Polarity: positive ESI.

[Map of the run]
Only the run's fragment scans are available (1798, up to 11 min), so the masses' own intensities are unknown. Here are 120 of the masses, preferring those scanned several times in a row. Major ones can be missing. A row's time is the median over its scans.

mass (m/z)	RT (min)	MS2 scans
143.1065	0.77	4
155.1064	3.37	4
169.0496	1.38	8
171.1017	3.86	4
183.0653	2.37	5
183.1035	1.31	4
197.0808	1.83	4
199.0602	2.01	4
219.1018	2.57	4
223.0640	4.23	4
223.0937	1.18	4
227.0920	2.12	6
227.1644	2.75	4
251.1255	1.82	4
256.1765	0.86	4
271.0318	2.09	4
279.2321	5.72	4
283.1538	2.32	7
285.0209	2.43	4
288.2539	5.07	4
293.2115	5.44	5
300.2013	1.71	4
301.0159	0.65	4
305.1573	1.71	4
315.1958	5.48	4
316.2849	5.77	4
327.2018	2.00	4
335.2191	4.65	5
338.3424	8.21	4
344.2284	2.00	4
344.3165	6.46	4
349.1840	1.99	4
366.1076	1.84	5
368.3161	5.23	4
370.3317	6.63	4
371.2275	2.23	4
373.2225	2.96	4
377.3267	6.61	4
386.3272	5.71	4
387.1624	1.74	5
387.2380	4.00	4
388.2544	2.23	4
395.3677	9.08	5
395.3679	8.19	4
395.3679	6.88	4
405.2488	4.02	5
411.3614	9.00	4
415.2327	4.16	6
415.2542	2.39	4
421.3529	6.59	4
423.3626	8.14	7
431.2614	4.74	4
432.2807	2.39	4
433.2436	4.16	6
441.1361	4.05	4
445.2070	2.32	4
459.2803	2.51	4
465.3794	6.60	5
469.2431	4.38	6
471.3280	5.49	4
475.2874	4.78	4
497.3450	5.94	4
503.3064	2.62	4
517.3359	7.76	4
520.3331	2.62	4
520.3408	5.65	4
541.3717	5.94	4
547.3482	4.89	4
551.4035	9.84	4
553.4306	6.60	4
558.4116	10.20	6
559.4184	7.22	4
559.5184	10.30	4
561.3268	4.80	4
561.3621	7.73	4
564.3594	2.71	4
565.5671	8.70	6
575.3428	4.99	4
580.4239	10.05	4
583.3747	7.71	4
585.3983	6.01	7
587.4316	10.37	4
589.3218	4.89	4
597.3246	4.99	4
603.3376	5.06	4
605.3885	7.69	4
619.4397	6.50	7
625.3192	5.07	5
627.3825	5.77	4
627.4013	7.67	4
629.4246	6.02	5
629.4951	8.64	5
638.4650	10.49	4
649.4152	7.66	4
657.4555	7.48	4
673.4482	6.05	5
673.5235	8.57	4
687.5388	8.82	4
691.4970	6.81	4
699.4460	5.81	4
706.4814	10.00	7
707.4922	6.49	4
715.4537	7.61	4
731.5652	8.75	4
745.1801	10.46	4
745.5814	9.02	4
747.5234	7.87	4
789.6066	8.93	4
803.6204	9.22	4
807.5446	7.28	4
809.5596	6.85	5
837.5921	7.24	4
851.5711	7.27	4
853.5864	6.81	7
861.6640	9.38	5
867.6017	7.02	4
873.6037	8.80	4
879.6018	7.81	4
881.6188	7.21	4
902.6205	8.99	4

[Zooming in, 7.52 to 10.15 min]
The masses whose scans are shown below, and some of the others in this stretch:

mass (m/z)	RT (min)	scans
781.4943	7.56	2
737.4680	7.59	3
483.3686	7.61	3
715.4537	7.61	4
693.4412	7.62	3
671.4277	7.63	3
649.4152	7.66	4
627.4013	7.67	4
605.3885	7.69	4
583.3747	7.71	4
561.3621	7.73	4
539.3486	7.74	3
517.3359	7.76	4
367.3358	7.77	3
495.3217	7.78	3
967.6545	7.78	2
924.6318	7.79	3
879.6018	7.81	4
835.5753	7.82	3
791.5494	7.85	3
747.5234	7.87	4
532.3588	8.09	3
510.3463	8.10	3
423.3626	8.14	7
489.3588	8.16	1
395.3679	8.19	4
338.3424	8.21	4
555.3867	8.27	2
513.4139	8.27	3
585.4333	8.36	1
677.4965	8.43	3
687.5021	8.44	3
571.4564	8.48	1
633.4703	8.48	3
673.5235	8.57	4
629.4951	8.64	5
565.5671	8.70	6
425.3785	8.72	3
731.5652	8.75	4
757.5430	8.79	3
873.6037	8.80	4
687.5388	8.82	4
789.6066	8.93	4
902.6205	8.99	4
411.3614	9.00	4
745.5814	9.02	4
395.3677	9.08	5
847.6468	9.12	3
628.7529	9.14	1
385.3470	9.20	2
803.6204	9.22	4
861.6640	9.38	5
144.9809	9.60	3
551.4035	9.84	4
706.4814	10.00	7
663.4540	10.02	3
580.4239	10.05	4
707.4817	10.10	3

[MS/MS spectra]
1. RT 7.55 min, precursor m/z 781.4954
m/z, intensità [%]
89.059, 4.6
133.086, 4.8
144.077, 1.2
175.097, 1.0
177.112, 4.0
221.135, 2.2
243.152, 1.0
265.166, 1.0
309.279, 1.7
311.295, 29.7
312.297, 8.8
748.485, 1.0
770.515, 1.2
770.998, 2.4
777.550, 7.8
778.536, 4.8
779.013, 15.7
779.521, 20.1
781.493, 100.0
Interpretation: Small ions: 133.086 C6H13O3+, 89.059 C4H9O2+. Possible markers: 133.086 (polyethylene glycol unit), 89.059 (polyethylene glycol unit).

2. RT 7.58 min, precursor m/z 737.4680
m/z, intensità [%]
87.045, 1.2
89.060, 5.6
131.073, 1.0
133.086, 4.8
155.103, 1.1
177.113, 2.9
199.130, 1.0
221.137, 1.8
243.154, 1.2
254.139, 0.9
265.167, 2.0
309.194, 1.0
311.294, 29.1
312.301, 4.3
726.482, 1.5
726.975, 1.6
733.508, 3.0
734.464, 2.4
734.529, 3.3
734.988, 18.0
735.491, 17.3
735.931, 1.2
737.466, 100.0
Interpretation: Small ions: 133.086 C6H13O3+, 89.060 C4H9O2+. Possible markers: 133.086 (polyethylene glycol unit), 89.060 (polyethylene glycol unit).

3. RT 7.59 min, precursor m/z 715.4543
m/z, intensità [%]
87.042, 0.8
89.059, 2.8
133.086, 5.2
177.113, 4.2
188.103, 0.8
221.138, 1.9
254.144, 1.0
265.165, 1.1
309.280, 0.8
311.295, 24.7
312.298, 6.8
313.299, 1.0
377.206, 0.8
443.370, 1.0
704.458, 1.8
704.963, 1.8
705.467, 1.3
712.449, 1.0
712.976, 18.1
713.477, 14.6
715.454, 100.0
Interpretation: Small ions: 133.086 C6H13O3+, 89.059 C4H9O2+. Possible markers: 133.086 (polyethylene glycol unit).

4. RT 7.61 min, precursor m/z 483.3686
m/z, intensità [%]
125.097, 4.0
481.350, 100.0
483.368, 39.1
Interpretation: Best ion formula, uncertain: C28H51O6+. A better scan would help confirm this.

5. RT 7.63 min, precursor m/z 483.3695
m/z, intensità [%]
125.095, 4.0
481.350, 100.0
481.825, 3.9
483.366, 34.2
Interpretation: Best ion formula, uncertain: C28H51O6+. A better scan would help confirm this.

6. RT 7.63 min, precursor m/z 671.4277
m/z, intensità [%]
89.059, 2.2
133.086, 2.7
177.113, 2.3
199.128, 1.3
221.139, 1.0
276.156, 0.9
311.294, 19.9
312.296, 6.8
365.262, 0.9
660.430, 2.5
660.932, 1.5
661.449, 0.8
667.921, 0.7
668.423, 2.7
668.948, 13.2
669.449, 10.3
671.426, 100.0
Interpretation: Small ions: 133.086 C6H13O3+, 89.059 C4H9O2+.

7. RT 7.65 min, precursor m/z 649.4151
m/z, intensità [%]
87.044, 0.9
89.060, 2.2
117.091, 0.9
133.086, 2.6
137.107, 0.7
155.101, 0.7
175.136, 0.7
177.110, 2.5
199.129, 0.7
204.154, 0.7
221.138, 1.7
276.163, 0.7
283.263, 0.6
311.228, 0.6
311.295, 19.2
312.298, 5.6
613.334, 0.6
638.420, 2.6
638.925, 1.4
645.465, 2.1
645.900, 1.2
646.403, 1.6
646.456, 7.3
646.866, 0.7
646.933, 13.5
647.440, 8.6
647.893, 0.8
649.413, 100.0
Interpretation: Small ions: 133.086 C6H13O3+, 89.060 C4H9O2+.

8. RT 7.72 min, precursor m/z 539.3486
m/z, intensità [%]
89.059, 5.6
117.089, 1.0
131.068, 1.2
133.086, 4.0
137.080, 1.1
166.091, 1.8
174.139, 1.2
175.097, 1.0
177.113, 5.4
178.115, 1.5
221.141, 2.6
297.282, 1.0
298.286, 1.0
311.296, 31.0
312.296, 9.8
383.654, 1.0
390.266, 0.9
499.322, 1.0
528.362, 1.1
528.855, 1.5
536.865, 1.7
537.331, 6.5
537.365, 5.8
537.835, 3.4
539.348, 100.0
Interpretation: Small ions: 133.086 C6H13O3+, 89.059 C4H9O2+. Possible markers: 89.059 (polyethylene glycol unit).

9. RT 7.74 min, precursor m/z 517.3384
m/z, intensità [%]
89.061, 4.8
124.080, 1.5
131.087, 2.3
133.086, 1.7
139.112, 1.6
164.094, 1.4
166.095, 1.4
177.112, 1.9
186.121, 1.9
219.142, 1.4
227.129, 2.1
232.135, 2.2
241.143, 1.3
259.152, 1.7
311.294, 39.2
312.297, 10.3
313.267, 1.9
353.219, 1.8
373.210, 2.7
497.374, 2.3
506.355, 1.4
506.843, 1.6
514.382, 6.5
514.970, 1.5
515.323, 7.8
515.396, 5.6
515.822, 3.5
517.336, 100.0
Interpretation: Best ion formula, uncertain: C27H49O9+. A better scan would help confirm this. Confidence 0.84.
Peak assignments: 517.336 = C27H49O9+ precursor; 311.294 = C20H39O2+; 177.112 = C8H17O4+; 139.112 = C9H15O+; 133.086 = C6H13O3+

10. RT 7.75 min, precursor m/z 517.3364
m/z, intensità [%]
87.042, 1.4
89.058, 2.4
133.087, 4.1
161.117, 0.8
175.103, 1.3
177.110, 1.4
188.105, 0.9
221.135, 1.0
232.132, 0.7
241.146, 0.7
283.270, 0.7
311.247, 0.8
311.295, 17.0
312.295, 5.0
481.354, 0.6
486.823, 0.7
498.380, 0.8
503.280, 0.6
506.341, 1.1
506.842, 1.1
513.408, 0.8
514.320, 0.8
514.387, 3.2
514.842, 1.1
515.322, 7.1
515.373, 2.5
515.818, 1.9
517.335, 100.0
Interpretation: Best ion formula, uncertain: C27H49O9+.

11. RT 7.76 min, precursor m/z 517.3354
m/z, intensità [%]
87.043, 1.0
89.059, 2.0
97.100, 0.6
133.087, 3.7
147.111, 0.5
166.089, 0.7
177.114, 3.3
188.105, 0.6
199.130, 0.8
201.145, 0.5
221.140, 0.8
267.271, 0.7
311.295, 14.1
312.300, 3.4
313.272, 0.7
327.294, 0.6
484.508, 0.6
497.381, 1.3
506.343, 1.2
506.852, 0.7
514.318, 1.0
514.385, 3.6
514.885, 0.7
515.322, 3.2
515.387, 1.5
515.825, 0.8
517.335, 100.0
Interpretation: Best ion formula, uncertain: C27H49O9+. A better scan would help confirm this.

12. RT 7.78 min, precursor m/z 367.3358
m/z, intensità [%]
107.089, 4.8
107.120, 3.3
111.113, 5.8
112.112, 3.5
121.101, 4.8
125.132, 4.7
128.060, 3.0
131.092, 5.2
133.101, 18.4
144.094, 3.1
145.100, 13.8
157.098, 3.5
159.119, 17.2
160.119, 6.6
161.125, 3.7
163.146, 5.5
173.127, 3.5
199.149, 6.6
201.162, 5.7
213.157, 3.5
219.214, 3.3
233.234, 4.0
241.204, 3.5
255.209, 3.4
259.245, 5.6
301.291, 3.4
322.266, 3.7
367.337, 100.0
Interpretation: Tentatively 7alpha-Hydroxycholesterol, CC(C)CCCC(C)C1CCC2C3C(O)C=C4CC(O)CCC4(C)C3CCC12C or a related isomer (C27H46O2, [M+H-2H2O]+).

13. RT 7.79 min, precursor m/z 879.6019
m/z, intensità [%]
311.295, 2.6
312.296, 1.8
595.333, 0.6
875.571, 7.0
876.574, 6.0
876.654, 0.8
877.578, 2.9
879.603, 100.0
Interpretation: Best ion formula, uncertain: C44H88NaO15+. This ion alone may not settle the call.

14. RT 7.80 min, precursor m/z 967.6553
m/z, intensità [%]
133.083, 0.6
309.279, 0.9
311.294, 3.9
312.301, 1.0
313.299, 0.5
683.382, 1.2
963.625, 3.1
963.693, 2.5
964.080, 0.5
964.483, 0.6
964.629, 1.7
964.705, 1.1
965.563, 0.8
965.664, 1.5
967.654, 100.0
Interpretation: Best ion formula, uncertain: C48H96NaO17+. This ion alone may not settle the call.

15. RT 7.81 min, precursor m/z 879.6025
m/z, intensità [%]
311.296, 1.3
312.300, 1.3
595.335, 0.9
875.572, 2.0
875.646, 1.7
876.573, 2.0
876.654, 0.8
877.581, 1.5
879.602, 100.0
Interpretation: Best ion formula, uncertain: C44H88NaO15+. This ion alone may not settle the call.

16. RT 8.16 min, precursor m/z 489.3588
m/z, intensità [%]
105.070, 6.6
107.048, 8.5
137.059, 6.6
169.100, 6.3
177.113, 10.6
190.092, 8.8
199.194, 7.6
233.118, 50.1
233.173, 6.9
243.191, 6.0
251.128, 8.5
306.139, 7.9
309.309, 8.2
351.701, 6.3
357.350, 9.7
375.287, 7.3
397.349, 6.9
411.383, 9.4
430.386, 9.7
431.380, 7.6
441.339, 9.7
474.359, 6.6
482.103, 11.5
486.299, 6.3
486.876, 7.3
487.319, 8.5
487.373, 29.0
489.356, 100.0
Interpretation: Best ion formula, uncertain: C30H49O5+. A better scan would help confirm this.

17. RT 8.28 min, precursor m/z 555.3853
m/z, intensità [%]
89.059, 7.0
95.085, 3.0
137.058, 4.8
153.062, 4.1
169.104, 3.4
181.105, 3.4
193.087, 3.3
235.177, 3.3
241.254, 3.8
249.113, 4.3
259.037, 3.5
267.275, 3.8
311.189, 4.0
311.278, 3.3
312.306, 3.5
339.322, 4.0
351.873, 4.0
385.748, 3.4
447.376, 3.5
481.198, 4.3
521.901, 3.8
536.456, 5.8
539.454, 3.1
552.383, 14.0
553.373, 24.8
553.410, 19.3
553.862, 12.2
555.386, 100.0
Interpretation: Small ions: 95.085 C7H11+, 89.059 C4H9O2+. Possible markers: 89.059 (polyethylene glycol unit).

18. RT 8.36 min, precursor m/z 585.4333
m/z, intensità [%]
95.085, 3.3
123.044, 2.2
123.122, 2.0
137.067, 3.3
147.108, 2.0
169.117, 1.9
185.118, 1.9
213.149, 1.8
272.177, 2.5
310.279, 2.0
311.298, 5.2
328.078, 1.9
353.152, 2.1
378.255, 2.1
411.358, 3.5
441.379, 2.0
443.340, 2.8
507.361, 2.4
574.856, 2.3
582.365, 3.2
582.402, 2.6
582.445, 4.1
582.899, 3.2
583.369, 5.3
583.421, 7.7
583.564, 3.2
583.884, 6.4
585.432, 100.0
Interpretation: Small ions: 123.044 C7H7O2+, 95.085 C7H11+.

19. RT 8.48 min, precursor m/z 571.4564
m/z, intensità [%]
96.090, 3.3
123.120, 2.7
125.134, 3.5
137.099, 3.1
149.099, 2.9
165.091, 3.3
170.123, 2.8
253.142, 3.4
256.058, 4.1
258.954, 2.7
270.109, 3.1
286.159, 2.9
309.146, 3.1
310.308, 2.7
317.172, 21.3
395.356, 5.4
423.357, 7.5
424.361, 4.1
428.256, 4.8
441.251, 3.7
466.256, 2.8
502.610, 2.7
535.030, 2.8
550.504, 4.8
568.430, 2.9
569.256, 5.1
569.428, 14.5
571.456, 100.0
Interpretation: No annotation.

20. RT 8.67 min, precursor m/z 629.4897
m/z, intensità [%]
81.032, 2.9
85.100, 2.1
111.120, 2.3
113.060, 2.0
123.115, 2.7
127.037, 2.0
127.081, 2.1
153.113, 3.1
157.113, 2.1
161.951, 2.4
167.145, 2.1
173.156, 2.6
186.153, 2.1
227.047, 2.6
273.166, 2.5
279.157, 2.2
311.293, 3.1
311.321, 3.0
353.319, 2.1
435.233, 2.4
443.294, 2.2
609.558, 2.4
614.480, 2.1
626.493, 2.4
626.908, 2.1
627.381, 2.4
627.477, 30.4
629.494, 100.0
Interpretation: Small ions: 153.113 C7H13N4+, 113.060 C6H9O2+.

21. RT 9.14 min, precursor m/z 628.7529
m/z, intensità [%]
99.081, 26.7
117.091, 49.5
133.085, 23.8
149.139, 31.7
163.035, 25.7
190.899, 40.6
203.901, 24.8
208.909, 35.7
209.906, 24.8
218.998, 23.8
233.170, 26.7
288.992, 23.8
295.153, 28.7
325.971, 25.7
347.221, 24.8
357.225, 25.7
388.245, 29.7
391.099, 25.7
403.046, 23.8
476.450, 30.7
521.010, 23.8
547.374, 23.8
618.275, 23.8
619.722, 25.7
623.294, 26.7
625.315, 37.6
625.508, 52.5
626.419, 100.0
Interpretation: Small ions: 149.139 C5H17N4O+, 117.091 C6H13O2+, 99.081 C6H11O+.

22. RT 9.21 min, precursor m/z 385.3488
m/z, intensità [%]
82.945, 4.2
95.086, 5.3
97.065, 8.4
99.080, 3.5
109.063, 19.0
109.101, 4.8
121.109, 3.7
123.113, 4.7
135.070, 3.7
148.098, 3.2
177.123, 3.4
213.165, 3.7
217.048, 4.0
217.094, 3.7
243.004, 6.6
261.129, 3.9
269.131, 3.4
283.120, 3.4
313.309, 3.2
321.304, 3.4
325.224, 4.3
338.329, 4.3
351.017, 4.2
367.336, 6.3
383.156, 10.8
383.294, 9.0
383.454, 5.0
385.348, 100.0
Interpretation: Small ions: 109.101 C8H13+, 99.080 C6H11O+, 97.065 C6H9O+, 95.086 C7H11+.

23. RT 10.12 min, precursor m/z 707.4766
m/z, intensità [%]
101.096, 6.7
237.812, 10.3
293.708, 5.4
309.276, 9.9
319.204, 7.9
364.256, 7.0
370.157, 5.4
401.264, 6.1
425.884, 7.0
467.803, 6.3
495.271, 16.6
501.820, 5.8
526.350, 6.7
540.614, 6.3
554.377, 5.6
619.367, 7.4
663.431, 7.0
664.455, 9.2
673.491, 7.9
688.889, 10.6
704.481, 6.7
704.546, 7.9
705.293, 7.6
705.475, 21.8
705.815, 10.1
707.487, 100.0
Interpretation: Precursor loses H2S to 673.491. Small ions: 101.096 C6H13O+.

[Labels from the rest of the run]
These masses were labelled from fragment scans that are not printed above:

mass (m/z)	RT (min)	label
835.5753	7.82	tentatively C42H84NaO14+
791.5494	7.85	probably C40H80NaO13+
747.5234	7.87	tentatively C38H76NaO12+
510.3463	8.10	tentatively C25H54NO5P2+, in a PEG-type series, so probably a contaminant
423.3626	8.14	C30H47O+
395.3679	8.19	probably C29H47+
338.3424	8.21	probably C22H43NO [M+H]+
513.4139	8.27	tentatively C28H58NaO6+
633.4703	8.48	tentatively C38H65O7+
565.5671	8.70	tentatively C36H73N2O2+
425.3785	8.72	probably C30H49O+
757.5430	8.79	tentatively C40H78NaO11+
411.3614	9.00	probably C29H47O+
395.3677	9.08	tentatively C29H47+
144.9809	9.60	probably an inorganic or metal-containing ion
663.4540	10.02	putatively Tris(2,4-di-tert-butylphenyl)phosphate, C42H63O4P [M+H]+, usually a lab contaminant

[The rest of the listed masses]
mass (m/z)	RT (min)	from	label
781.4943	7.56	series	probably an ethoxylated polymer, in a series with steps of C2H4O
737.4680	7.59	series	probably an ethoxylated polymer, in a series with steps of C2H4O
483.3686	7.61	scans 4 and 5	tentatively C28H51O6+
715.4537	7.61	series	probably an ethoxylated polymer, in a series with steps of C2H4O
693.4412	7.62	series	probably an ethoxylated polymer, in a series with steps of C2H4O
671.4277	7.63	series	probably an ethoxylated polymer, in a series with steps of C2H4O
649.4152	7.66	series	probably an ethoxylated polymer, in a series with steps of C2H4O
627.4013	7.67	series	probably an ethoxylated polymer, in a series with steps of C2H4O
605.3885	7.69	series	probably an ethoxylated polymer, in a series with steps of C2H4O
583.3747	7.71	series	probably an ethoxylated polymer, in a series with steps of C2H4O
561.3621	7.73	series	probably an ethoxylated polymer, in a series with steps of C2H4O
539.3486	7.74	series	probably an ethoxylated polymer, in a series with steps of C2H4O
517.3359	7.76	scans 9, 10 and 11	tentatively C27H49O9+, in a PEG-type series, so probably a contaminant
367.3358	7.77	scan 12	tentatively 7alpha-Hydroxycholesterol or an isomer, C27H46O2 [M+H-2H2O]+
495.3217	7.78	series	probably an ethoxylated polymer, in a series with steps of C2H4O
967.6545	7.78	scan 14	tentatively C48H96NaO17+
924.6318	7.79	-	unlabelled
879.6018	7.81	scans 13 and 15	tentatively C44H88NaO15+
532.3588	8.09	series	probably an ethoxylated polymer, in a series with steps of C2H4O
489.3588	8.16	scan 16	tentatively C30H49O5+
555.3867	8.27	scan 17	unlabelled
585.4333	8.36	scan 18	unlabelled
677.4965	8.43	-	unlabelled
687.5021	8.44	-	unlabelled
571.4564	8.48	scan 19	unlabelled
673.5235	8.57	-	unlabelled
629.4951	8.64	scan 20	unlabelled
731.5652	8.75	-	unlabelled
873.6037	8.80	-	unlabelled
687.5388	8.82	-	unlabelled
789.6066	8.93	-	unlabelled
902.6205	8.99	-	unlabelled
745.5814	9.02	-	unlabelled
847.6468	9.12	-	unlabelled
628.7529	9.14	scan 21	unlabelled
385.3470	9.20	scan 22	unlabelled
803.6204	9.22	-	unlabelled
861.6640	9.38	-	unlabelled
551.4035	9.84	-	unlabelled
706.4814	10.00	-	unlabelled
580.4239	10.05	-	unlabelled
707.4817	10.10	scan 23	unlabelled